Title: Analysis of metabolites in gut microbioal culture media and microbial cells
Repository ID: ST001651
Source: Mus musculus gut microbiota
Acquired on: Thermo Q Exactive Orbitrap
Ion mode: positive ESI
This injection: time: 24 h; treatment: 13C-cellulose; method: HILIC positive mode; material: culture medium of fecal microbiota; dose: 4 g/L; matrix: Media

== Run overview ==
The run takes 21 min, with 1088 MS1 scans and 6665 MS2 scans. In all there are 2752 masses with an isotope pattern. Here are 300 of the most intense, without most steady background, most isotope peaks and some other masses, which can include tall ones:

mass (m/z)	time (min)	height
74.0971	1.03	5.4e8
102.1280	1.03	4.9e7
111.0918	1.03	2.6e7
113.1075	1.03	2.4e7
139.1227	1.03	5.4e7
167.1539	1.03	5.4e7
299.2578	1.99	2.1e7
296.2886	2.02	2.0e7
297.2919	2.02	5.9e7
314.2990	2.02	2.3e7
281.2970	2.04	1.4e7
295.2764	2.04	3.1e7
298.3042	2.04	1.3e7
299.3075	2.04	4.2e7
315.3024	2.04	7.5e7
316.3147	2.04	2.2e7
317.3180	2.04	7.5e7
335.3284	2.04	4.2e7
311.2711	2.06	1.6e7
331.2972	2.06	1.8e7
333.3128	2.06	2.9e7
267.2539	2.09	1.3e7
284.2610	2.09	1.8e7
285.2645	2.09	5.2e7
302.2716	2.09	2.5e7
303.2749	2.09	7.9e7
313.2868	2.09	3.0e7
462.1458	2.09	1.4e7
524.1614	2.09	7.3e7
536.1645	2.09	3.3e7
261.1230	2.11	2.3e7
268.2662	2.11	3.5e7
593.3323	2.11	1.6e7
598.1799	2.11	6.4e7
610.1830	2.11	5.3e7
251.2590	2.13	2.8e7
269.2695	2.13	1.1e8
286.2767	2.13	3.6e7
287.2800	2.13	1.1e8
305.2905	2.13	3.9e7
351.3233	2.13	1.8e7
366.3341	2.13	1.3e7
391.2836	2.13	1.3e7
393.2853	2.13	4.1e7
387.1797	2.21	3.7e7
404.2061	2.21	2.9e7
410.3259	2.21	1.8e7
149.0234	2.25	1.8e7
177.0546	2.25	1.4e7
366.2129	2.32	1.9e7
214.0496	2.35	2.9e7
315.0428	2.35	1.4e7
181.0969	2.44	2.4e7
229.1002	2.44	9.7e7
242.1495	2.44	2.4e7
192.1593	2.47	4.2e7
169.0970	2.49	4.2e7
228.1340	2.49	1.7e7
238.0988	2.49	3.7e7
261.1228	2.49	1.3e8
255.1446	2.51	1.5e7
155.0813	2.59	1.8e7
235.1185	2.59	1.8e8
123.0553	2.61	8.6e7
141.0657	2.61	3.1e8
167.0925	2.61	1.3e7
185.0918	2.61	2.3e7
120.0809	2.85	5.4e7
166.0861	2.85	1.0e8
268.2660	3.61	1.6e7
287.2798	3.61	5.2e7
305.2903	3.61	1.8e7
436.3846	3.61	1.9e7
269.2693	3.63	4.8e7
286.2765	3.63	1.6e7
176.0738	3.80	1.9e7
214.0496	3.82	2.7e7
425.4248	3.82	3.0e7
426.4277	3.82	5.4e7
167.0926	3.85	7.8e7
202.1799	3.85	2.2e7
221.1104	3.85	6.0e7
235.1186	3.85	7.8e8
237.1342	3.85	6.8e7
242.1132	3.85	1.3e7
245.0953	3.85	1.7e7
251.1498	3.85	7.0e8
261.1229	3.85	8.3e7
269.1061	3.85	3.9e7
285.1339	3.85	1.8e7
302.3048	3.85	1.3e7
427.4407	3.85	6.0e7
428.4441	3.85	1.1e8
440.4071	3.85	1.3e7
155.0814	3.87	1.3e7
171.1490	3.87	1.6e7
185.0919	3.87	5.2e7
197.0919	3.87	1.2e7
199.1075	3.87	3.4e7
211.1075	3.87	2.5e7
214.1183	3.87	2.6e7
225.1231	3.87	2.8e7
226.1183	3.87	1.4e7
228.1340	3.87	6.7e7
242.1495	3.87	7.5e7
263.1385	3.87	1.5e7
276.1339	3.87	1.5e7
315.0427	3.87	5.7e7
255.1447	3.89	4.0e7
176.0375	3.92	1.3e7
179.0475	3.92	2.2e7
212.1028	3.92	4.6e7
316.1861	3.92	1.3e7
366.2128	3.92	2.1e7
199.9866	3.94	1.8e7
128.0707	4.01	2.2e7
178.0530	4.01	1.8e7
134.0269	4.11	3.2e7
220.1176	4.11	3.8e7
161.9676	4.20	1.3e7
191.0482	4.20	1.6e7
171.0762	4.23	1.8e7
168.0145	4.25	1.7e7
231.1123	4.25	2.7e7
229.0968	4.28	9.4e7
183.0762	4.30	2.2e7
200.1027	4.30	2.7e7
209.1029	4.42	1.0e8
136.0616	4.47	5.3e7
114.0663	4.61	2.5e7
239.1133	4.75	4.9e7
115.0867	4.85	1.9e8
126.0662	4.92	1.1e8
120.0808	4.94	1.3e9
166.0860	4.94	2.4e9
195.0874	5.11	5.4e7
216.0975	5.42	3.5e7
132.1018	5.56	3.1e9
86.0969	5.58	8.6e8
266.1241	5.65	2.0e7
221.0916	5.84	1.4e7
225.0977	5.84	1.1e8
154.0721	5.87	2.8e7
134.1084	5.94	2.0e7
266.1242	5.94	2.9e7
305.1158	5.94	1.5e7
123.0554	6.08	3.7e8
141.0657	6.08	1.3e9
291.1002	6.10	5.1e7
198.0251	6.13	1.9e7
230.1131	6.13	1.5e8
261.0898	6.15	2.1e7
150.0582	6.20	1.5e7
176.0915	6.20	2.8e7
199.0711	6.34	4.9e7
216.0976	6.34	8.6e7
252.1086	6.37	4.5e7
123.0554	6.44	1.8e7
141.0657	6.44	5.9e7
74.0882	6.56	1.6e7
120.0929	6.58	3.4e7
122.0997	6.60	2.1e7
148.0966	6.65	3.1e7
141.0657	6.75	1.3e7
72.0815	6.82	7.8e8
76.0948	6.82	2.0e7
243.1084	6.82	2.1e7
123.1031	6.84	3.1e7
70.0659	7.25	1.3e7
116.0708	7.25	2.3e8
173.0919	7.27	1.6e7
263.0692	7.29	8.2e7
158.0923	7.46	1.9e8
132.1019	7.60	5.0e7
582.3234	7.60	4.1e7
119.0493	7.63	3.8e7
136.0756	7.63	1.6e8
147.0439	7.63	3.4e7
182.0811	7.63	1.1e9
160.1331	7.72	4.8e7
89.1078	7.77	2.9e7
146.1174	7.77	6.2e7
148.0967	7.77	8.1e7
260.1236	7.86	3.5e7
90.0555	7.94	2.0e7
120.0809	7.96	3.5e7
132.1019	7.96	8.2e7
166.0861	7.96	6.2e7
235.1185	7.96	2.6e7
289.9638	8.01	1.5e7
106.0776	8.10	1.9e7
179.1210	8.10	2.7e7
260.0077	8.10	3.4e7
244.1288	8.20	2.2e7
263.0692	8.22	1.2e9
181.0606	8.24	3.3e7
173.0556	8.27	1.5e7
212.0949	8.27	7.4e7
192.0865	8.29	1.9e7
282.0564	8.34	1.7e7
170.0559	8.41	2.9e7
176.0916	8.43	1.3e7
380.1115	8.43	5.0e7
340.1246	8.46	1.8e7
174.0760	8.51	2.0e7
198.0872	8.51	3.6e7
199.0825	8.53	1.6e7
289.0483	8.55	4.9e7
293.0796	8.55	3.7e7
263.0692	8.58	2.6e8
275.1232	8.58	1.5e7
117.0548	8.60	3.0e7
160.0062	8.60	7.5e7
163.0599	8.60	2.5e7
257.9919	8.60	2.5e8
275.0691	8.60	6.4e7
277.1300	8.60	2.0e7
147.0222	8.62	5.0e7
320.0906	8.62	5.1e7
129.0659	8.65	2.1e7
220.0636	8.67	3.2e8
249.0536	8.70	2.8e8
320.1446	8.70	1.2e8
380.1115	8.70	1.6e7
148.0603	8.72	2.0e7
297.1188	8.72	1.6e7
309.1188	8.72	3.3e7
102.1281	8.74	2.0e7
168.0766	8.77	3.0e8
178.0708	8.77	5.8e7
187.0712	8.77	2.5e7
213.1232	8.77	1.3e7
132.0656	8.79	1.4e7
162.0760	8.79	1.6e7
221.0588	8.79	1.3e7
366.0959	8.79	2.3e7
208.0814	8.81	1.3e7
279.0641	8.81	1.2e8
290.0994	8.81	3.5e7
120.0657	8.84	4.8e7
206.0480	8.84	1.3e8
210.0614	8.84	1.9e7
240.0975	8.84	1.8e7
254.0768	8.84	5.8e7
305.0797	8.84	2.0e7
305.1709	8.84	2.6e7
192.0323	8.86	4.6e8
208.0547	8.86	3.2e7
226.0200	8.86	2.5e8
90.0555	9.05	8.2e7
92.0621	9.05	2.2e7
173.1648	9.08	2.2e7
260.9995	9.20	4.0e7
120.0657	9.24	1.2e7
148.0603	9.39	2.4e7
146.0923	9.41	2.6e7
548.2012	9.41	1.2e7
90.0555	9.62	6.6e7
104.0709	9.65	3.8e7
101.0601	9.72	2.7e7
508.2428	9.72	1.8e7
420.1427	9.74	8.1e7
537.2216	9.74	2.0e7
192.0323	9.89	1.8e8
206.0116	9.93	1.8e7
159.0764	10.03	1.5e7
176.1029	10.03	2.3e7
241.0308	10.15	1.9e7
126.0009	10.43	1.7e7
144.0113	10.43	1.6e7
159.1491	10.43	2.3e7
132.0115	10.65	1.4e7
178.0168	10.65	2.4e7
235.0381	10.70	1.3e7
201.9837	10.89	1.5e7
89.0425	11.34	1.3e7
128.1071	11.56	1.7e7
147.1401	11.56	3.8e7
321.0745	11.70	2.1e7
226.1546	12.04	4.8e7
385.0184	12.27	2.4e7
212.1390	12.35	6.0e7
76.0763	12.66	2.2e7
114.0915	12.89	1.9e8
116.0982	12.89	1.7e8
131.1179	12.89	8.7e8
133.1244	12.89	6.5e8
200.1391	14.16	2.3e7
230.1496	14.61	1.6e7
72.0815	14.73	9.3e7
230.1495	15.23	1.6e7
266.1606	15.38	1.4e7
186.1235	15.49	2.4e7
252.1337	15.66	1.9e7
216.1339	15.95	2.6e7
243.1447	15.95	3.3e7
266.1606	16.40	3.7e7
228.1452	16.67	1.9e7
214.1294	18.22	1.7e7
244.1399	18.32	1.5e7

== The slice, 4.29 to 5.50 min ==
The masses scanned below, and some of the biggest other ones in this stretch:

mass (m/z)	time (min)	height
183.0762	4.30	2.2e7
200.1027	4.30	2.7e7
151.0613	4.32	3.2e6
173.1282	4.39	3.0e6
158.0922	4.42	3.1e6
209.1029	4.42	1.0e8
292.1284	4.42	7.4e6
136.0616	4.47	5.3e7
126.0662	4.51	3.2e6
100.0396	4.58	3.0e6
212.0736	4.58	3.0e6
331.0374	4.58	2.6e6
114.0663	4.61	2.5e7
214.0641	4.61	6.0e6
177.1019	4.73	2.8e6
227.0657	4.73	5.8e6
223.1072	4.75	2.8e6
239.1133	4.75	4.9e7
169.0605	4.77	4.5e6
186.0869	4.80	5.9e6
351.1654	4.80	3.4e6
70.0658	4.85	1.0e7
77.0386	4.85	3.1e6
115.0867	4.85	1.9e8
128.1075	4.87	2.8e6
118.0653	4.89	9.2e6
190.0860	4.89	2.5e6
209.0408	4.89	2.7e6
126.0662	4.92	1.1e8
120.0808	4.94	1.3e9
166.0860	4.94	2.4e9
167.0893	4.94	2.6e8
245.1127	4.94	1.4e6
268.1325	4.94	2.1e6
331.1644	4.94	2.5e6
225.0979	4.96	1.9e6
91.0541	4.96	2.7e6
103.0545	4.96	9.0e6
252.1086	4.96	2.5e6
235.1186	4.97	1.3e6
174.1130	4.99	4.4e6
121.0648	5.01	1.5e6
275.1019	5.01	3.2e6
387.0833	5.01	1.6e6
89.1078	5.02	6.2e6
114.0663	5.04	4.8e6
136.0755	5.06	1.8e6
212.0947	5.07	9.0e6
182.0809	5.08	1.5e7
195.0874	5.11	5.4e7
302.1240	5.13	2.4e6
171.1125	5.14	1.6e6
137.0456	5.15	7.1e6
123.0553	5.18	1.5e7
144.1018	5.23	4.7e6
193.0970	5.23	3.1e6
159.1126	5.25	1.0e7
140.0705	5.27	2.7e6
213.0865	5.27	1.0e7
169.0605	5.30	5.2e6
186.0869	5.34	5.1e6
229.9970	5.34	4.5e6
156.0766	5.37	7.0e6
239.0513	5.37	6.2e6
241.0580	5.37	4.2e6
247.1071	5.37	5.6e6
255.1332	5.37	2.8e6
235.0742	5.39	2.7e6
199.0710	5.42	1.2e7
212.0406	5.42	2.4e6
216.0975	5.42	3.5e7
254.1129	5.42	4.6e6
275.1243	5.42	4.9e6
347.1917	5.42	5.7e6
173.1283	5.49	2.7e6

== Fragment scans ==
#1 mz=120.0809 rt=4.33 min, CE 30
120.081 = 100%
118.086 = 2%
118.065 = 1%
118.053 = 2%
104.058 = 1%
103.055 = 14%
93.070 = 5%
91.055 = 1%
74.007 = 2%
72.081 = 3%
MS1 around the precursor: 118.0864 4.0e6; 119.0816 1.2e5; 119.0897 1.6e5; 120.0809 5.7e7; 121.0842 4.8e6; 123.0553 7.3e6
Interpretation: Ion formula C8H10N+; adduct and structure open. Possibly formed in the source.
Peaks: 91.055 C7H7+ | 93.070 C7H9+ | 103.055 C8H7+ | 120.081 precursor

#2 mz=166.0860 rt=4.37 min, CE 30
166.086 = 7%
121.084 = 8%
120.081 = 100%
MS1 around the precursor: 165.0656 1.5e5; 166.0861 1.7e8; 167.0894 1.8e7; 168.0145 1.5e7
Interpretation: Level 2: Phenylalanine | C9H11NO2 | [M+H]+ | NC(Cc1ccccc1)C(=O)O. Compound class: Organic acids and derivatives / Carboxylic acids and derivatives.
Peaks: 120.081 C8H10N+ | 166.086 precursor

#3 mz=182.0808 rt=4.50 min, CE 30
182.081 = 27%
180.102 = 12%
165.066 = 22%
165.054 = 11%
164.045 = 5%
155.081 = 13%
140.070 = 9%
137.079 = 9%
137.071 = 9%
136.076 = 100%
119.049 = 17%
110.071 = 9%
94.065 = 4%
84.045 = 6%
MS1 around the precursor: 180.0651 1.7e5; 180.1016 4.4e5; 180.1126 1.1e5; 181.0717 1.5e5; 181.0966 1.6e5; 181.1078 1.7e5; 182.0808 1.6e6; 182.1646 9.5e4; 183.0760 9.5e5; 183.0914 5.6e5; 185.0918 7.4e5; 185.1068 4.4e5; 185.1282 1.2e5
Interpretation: Ion formula C9H12NO3+; adduct and structure open.
Peaks: 84.045 C4H6NO+ | 94.065 C6H8N+ | 119.049 C8H7O+ | 136.076 C8H10NO+ | 140.070 C7H10NO2+ | 165.054 C9H9O3+ | 182.081 precursor
Possible structures for C9H11NO3 [M+H]+ (probability): 0.30 o-Tyrosine, NC(Cc1ccccc1O)C(=O)O | 0.12 Tyrosine, NC(Cc1ccc(O)cc1)C(=O)O | 0.07 3-Hydroxyphenylalanine, NC(Cc1cccc(O)c1)C(=O)O | 0.51 something else

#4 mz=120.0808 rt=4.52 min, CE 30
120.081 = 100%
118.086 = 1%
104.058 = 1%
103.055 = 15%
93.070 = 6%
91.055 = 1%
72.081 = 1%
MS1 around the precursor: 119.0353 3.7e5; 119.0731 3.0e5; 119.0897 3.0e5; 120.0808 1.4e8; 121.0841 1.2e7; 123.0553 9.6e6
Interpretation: Comes out with scan 2, which has this ion among its fragments, so it may be a piece formed before the scan. Without that clue: Ion formula C8H10N+; adduct and structure open. Possibly formed in the source.
Peaks: 91.055 C7H7+ | 93.070 C7H9+ | 103.055 C8H7+ | 120.081 precursor

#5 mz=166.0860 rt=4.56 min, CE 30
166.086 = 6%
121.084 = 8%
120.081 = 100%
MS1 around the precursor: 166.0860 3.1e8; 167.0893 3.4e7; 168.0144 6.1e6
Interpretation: C9H11NO2, seen as [M+H]+. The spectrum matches Phenylalanine, NC(Cc1ccccc1)C(=O)O (MSI level 2). Compound class: Organic acids and derivatives > Carboxylic acids and derivatives.
Peaks: 120.081 C8H10N+ | 166.086 precursor

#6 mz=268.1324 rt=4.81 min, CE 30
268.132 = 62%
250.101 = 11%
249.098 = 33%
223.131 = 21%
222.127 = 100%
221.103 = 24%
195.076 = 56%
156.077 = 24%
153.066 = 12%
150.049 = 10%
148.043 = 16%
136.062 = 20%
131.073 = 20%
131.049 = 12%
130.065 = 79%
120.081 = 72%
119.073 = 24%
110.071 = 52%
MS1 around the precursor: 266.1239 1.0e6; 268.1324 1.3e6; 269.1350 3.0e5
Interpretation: Mass differences fit CH2O2 to 222.127. Candidate ion formulas, none certain: C17H18NO2+, score 0.84. If right, neutral C17H17NO2, [M+H]+. Assuming C17H18NO2+: assigned ions: 222.127 C16H16N+, 131.049 C9H7O+, 130.065 C9H8N+, 120.081 C8H10N+. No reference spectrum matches.

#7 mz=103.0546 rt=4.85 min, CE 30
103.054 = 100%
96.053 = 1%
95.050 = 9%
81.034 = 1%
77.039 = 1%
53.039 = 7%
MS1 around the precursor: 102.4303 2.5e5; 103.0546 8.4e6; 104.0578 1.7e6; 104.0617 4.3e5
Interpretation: This mass peaks at the same time as that of scan 1, which has this ion among its fragments, so it may be a piece broken off in the ion source. Going by this scan only: Ion formula probably C8H7+. This scan alone may not settle the call.

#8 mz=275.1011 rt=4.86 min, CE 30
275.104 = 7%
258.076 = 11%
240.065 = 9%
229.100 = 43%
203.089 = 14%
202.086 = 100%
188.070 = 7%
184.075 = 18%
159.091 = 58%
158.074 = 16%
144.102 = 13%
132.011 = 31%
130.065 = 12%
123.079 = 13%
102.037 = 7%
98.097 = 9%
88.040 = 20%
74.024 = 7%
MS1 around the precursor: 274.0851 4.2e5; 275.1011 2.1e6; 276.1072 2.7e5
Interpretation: Mass differences fit NH3 to 258.076. Small ions: 159.091 C10H11N2+, 130.065 C9H8N+, 98.097 C6H12N+, 88.040 C3H6NO2+, 74.024 C2H4NO2+. Often a marker: 159.091 (tryptophan immonium); isomers are possible. No formula scored well. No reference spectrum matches.

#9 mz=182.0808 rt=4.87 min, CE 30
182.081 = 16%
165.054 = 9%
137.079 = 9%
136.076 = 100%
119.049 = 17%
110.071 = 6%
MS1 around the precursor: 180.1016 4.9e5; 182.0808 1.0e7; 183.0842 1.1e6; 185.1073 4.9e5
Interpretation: [M+H]+ of C9H11NO3; probably Tyrosine, NC(Cc1ccc(O)cc1)C(=O)O or a near isomer. Class: Carboxylic acids and derivatives.
Peaks: 119.049 C8H7O+ | 136.076 C8H10NO+ | 165.054 C9H9O3+ | 182.081 precursor
Possible structures for C9H11NO3 [M+H]+ (probability): 0.44 Tyrosine, NC(Cc1ccc(O)cc1)C(=O)O | 0.56 something else

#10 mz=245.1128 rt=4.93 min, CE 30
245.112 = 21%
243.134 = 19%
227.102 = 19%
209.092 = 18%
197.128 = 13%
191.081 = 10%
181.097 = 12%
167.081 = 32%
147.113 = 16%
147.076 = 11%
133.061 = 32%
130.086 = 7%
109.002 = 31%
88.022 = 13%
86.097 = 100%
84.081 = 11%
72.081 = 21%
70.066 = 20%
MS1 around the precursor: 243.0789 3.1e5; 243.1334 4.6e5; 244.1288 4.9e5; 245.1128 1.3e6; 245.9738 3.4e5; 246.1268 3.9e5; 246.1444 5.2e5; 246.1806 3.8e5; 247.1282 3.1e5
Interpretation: Ion formula probably C10H17N2O5+. This ion alone may not settle the call.
Peaks: 70.066 C4H8N+ | 72.081 C4H10N+ | 84.081 C5H10N+ | 86.097 C5H12N+ | 130.086 C6H12NO2+ | 133.061 C4H9N2O3+ | 147.076 C5H11N2O3+ | 147.113 C6H15N2O2+ | 167.081 C8H11N2O2+ | 181.097 C9H13N2O2+ | 191.081 C10H11N2O2+ | 209.092 C10H13N2O3+ | 227.102 C10H15N2O4+ | 245.112 precursor

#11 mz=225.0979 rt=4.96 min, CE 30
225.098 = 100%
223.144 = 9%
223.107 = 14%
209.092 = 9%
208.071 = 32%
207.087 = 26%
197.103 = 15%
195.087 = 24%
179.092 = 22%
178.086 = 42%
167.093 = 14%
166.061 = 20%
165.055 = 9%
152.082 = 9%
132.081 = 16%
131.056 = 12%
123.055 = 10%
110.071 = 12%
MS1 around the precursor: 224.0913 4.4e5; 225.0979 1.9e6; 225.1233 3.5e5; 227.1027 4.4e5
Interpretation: Ion C9H13N4O3+, likely [M+H]+ of C9H12N4O3; structure open.
Peaks: 110.071 C5H8N3+ | 123.055 C6H7N2O+ | 152.082 C7H10N3O+ | 166.061 C7H8N3O2+ | 167.093 C7H11N4O+ | 178.086 C8H10N4O+• | 179.092 C8H11N4O+ | 195.087 C8H11N4O2+ | 197.103 C8H13N4O2+ | 207.087 C9H11N4O2+ | 208.071 C9H10N3O3+ | 225.098 precursor
Possible structures for C9H12N4O3 [M+H]+ (probability): 0.15 O=C1NC(Cc2cnc[nH]2)C(=O)NC1CO (in silico) | 0.85 something else

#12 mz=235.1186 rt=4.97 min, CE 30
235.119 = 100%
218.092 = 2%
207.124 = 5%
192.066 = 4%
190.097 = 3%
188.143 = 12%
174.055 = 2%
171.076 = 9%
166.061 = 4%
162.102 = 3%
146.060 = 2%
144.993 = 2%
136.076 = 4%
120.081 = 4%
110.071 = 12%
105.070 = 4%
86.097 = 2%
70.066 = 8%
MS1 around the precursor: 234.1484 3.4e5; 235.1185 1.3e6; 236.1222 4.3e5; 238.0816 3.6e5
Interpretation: Mass differences fit NH3 to 218.092, CO to 207.124, CH3NO to 190.097. Small ions: 162.102 C9H12N3+, 136.076 C8H10NO+, 120.081 C8H10N+, 110.071 C5H8N3+, 86.097 C5H12N+, 70.066 C4H8N+. Often a marker: 136.076 (tyrosine immonium), 120.081 (phenylalanine immonium), 110.071 (histidine immonium); isomers are possible. No formula scored well. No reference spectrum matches.

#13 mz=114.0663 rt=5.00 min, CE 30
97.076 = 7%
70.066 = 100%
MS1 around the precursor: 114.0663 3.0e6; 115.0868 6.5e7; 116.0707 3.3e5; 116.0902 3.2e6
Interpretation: Ion C4H8N3O+, likely [M+H]+ of C4H7N3O; structure open.

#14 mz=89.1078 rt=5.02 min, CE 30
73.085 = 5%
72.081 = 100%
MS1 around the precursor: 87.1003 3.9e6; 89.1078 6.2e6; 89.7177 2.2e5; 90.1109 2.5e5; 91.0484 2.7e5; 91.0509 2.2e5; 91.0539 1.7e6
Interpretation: Ion C4H13N2+, likely [M+H]+ of C4H12N2; structure open. Class: Organonitrogen compounds.
Peaks: 72.081 C4H10N+
Possible structures for C4H12N2 [M+H]+ (probability): 0.11 Putrescine, NCCCCN | 0.05 1,1-Dimethylethylenediamine, CN(C)CCN | 0.03 N-Ethylethylenediamine, CCNCCN | 0.81 something else

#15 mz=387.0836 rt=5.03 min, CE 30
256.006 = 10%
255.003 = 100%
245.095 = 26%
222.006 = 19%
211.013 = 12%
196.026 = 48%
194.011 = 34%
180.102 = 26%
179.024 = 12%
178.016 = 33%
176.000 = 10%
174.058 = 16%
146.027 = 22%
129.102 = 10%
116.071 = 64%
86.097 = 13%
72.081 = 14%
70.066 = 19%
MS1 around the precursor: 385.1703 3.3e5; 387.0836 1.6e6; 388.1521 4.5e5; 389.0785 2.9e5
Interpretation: Small ions: 129.102 C6H13N2O+, 116.071 C5H10NO2+, 86.097 C5H12N+, 72.081 C4H10N+, 70.066 C4H8N+. Often a marker: 70.066 (proline immonium); isomers are possible. No formula scored well. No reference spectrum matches.

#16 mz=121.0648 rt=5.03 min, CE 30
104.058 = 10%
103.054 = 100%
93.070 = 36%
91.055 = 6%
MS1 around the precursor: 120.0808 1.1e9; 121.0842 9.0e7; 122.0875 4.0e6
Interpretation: Ion formula C8H9O+; adduct and structure open.
Peaks: 91.055 C7H7+ | 93.070 C7H9+ | 103.054 C8H7+

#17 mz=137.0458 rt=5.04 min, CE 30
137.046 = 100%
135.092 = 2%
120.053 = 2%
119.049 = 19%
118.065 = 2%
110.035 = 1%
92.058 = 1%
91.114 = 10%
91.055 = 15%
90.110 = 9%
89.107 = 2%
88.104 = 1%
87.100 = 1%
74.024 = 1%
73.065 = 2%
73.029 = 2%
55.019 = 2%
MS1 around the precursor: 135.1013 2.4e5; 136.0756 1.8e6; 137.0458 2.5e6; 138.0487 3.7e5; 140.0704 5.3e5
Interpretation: Ion C5H5N4O+, likely [M+H]+ of C5H4N4O; structure open.

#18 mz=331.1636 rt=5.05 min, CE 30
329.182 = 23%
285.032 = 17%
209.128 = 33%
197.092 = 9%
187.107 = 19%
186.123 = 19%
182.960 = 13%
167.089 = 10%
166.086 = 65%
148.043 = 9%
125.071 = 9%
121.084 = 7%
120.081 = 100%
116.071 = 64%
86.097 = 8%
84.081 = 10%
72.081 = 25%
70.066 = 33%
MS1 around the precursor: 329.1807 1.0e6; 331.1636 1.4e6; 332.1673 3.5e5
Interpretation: This mass peaks at the same time as that of scan 2, and together they fit one molecule, C9H11NO2, as [M+H]+ there and [2M+H]+ here. That would make the ion C18H23N2O4+.
Peaks: 70.066 C4H8N+ | 72.081 C4H10N+ | 84.081 C5H10N+ | 86.097 C5H12N+ | 116.071 C5H10NO2+ | 120.081 C8H10N+ | 125.071 C6H9N2O+ | 166.086 C9H12NO2+ | 187.107 C8H15N2O3+ | 197.092 C9H13N2O3+ | 209.128 C11H17N2O2+

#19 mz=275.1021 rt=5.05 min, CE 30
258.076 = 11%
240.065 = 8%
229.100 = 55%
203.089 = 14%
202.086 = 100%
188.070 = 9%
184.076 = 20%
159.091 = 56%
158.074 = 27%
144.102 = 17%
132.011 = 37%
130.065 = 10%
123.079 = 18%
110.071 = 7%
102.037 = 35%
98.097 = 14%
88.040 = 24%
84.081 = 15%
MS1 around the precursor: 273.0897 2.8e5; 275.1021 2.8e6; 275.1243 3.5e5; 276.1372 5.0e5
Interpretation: Ion formula probably C14H15N2O4+. This spectrum alone may not be enough to confirm it.
Peaks: 84.081 C5H10N+ | 88.040 C3H6NO2+ | 130.065 C9H8N+ | 159.091 C10H11N2+ | 184.076 C12H10NO+ | 188.070 C11H10NO2+ | 202.086 C12H12NO2+ | 240.065 C14H10NO3+ | 258.076 C14H12NO4+

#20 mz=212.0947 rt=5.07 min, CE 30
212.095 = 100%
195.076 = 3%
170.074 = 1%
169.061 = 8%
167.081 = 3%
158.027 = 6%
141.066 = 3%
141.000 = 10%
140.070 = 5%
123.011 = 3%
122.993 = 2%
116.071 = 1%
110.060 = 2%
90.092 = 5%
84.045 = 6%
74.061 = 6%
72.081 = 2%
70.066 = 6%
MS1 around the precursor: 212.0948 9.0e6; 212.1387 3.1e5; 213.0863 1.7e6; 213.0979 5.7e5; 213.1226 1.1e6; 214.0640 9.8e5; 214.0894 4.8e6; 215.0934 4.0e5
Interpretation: Ion formula probably C7H18NO4S+. This spectrum alone may not be enough to confirm it.
Peaks: 70.066 C4H8N+ | 72.081 C4H10N+ | 74.061 C3H8NO+ | 84.045 C4H6NO+ | 90.092 C4H12NO+ | 110.060 C6H8NO+ | 116.071 C5H10NO2+ | 123.011 C3H7O3S+ | 140.070 C7H10NO2+ | 212.095 precursor
Possible structures for C7H17NO4S [M+H]+ (probability): 0.41 C[N+](C)(CCO)CCCS(=O)(=O)[O-] | 0.59 something else

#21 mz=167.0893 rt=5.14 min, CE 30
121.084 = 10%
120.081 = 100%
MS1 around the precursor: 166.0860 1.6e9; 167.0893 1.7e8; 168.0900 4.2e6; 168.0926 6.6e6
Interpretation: [M+H]+ of C9H11NO2, probably Phenylalanine, NC(Cc1ccccc1)C(=O)O. Class: Carboxylic acids and derivatives. What was isolated is the M+1 isotope of that ion.

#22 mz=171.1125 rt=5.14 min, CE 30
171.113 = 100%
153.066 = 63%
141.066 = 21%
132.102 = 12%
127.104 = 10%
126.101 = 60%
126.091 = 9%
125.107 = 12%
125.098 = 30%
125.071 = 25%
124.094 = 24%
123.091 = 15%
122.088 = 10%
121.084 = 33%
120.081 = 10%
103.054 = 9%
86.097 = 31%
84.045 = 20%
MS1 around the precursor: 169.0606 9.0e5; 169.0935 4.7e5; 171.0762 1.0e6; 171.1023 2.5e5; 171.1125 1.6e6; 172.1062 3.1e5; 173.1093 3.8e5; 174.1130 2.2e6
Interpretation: Ion C8H15N2O2+, likely [M+H]+ of C8H14N2O2; structure open.

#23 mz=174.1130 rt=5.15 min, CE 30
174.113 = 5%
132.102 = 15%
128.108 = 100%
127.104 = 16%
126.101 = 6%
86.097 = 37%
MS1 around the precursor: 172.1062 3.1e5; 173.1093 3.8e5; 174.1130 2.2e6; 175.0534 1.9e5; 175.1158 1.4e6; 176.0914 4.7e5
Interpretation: Mass differences fit C2H2O to 132.102, CH2O2 to 128.108. Small ions: 132.102 C6H14NO2+, 128.108 C7H14NO+, 86.097 C5H12N+. Often a marker: 86.097 (leucine or isoleucine immonium); isomers are possible. No formula scored well. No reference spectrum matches. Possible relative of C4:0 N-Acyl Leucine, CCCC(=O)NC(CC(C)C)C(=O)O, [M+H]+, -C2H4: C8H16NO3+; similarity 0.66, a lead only.

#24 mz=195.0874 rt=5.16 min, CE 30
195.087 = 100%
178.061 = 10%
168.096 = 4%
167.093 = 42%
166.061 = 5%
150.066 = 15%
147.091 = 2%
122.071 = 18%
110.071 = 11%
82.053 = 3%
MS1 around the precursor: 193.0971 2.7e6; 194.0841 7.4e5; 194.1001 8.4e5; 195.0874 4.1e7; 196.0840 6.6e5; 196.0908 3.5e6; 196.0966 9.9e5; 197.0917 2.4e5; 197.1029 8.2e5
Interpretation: Ion formula C8H11N4O2+; adduct and structure open. Class: Carboxylic acids and derivatives. Possibly formed in the source.
Peaks: 110.071 C5H8N3+ | 122.071 C6H8N3+ | 150.066 C7H8N3O+ | 166.061 C7H8N3O2+ | 167.093 C7H11N4O+ | 178.061 C8H8N3O2+ | 195.087 precursor

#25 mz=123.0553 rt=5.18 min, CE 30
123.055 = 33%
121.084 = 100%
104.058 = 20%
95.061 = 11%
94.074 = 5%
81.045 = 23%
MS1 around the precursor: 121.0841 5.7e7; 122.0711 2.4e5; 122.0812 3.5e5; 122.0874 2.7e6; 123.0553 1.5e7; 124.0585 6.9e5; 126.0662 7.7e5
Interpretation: Ion formula probably C6H7N2O+. Much of the strong signal is not assigned to this ion.

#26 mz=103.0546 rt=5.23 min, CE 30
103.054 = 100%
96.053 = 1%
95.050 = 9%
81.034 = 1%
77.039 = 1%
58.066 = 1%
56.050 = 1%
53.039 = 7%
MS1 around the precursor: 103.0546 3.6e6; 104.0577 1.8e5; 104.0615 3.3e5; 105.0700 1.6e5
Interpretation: This mass peaks at the same time as that of scan 1, which has this ion among its fragments, so it may be a piece broken off in the ion source. Without that clue: Ion formula C8H7+; adduct and structure open.

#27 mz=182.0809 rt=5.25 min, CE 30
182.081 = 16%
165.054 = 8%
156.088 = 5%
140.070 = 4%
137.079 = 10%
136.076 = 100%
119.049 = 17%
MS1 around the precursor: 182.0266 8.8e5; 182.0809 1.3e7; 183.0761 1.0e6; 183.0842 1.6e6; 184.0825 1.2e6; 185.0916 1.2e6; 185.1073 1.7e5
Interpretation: [M+H]+ of C9H11NO3; probably Tyrosine, NC(Cc1ccc(O)cc1)C(=O)O or a near isomer. Class: Carboxylic acids and derivatives.
Peaks: 119.049 C8H7O+ | 136.076 C8H10NO+ | 140.070 C7H10NO2+ | 165.054 C9H9O3+ | 182.081 precursor
Possible structures for C9H11NO3 [M+H]+ (probability): 0.44 Tyrosine, NC(Cc1ccc(O)cc1)C(=O)O | 0.56 something else

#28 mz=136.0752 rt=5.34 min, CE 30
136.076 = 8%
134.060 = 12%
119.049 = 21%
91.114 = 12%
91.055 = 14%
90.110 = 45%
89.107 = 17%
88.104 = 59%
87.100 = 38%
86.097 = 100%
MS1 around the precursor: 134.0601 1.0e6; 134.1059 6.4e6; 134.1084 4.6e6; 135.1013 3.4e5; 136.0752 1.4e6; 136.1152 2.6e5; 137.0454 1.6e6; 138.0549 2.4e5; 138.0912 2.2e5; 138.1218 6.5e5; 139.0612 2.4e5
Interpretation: Ion formula C8H10NO+; adduct and structure open. Possibly formed in the source. Much of the strong signal is not assigned to this ion.

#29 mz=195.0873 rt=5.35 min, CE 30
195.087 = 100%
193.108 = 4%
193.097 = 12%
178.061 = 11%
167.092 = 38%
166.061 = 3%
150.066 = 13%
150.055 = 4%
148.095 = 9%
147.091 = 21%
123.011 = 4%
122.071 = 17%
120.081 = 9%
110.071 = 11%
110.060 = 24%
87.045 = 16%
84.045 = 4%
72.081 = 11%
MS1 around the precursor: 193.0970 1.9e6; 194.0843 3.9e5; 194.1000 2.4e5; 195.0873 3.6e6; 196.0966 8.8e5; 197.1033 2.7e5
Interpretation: Ion formula probably C8H11N4O2+. This spectrum alone may not be enough to confirm it.
Peaks: 84.045 C4H6NO+ | 87.045 C4H7O2+ | 110.060 C6H8NO+ | 110.071 C5H8N3+ | 122.071 C6H8N3+ | 150.066 C7H8N3O+ | 166.061 C7H8N3O2+ | 167.092 C7H11N4O+ | 178.061 C8H8N3O2+ | 195.087 precursor
Possible structures for C8H10N4O2 [M+H]+ (probability): 0.32 Cyclo(-Gly-His), O=C1CNC(=O)C(Cc2cnc[nH]2)N1 | 0.68 something else

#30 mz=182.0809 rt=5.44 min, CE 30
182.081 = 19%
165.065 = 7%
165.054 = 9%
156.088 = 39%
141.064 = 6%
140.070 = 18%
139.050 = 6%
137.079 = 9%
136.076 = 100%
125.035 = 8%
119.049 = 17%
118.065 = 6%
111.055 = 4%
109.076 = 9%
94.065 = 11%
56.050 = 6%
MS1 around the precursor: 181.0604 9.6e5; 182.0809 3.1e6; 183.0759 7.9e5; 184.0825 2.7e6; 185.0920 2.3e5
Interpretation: Ion C9H12NO3+, likely [M+H]+ of C9H11NO3; structure open.
Peaks: 56.050 C3H6N+ | 94.065 C6H8N+ | 118.065 C8H8N+ | 119.049 C8H7O+ | 136.076 C8H10NO+ | 140.070 C7H10NO2+ | 165.054 C9H9O3+ | 182.081 precursor
Possible structures for C9H11NO3 [M+H]+ (probability): 0.29 o-Tyrosine, NC(Cc1ccccc1O)C(=O)O | 0.08 3-Hydroxyphenylalanine, NC(Cc1cccc(O)c1)C(=O)O | 0.03 Tyrosine, NC(Cc1ccc(O)cc1)C(=O)O | 0.60 something else

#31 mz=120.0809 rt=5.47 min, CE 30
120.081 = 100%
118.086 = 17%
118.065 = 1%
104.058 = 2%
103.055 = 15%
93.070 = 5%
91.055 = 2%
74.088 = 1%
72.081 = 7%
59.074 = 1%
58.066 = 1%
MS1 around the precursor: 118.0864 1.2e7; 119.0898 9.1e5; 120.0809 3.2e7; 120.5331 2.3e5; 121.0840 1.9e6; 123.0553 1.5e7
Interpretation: This mass peaks at the same time as that of scan 2, whose fragments include this mass, so it may be a piece broken off in the ion source. From this scan alone: Ion formula C8H10N+; adduct and structure open.

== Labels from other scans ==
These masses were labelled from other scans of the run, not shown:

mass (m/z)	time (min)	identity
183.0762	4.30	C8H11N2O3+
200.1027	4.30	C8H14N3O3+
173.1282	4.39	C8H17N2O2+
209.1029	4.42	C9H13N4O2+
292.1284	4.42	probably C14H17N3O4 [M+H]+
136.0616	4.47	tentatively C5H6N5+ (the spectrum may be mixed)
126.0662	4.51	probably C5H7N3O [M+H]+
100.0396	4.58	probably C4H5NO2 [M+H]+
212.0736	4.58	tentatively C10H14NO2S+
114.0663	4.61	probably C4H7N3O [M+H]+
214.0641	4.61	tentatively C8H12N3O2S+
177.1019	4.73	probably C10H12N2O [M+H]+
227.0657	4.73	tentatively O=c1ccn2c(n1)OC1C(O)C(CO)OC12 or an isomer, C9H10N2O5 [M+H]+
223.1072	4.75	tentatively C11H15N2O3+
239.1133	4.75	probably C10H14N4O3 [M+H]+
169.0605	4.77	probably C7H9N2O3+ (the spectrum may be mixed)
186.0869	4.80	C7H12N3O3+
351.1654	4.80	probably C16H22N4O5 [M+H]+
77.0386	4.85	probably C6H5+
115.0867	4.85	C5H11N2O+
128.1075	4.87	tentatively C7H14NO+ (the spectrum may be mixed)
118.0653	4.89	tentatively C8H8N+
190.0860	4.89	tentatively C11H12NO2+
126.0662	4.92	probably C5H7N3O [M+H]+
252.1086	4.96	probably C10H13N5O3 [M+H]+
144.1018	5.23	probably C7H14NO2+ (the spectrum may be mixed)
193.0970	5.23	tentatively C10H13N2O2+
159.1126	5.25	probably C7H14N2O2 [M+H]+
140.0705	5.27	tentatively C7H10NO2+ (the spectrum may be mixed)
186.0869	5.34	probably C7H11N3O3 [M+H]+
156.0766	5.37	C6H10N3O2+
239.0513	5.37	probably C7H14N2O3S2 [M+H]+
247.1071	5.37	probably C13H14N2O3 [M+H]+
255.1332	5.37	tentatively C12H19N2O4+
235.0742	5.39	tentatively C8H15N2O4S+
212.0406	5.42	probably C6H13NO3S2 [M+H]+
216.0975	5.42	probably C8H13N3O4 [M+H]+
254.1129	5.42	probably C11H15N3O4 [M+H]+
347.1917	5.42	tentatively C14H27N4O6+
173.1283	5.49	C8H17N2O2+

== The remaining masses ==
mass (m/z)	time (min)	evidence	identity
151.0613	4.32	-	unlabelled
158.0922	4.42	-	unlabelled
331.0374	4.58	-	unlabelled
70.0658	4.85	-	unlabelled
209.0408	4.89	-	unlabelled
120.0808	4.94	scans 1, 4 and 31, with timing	C8H10N+, probably an in-source fragment of the molecule that gives 166.0860 (putatively Phenylalanine)
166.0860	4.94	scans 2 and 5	putatively Phenylalanine, C9H11NO2 [M+H]+
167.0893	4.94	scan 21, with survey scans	probably an isotope peak of 166.0860
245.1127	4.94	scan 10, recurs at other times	tentatively C10H17N2O5+ (perhaps background, or a peak's tail)
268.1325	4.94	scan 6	unlabelled
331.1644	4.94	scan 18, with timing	probably [2M+H]+ of the molecule that gives 166.0860 (putatively Phenylalanine)
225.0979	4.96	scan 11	probably C9H12N4O3 [M+H]+
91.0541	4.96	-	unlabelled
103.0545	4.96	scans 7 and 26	tentatively C8H7+
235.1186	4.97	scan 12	unlabelled
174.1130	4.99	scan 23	unlabelled
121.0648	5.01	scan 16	C8H9O+
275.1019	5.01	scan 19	tentatively C14H15N2O4+
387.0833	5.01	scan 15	unlabelled
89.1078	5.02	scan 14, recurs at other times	probably C4H12N2 [M+H]+ (perhaps background, or a peak's tail)
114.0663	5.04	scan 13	probably C4H7N3O [M+H]+
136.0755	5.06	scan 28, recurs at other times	probably C8H10NO+ (the spectrum may be mixed) (perhaps background, or a peak's tail)
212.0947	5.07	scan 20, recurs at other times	tentatively C7H18NO4S+ (perhaps background, or a peak's tail)
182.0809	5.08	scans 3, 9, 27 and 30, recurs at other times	likely Tyrosine or an isomer, C9H11NO3 [M+H]+ (perhaps background, or a peak's tail)
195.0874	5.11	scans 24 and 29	C8H11N4O2+
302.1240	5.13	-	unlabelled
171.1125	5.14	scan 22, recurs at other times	probably C8H14N2O2 [M+H]+ (perhaps background, or a peak's tail)
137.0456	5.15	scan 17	probably C5H4N4O [M+H]+
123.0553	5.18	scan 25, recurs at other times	tentatively C6H7N2O+ (the spectrum may be mixed) (perhaps background, or a peak's tail)
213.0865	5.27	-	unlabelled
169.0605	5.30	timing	probably [M+H-NH3]+ of the molecule that gives 186.0869 (C7H11N3O3)
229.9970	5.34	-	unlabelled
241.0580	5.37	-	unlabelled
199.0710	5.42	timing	probably [M+H-NH3]+ of the molecule that gives 216.0975 (C8H13N3O4)
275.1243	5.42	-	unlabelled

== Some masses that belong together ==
- At 4.94 min, 3 masses probably come from one molecule, putatively Phenylalanine (C9H11NO2): 166.0860 [M+H]+, 331.1644 [2M+H]+ and 120.0808 fragment.
- At 5.34 min, 2 masses probably come from one molecule, C7H11N3O3: 186.0869 [M+H]+ and 169.0605 [M+H-NH3]+.
- At 5.42 min, 2 masses probably come from one molecule, C8H13N3O4: 216.0975 [M+H]+ and 199.0710 [M+H-NH3]+.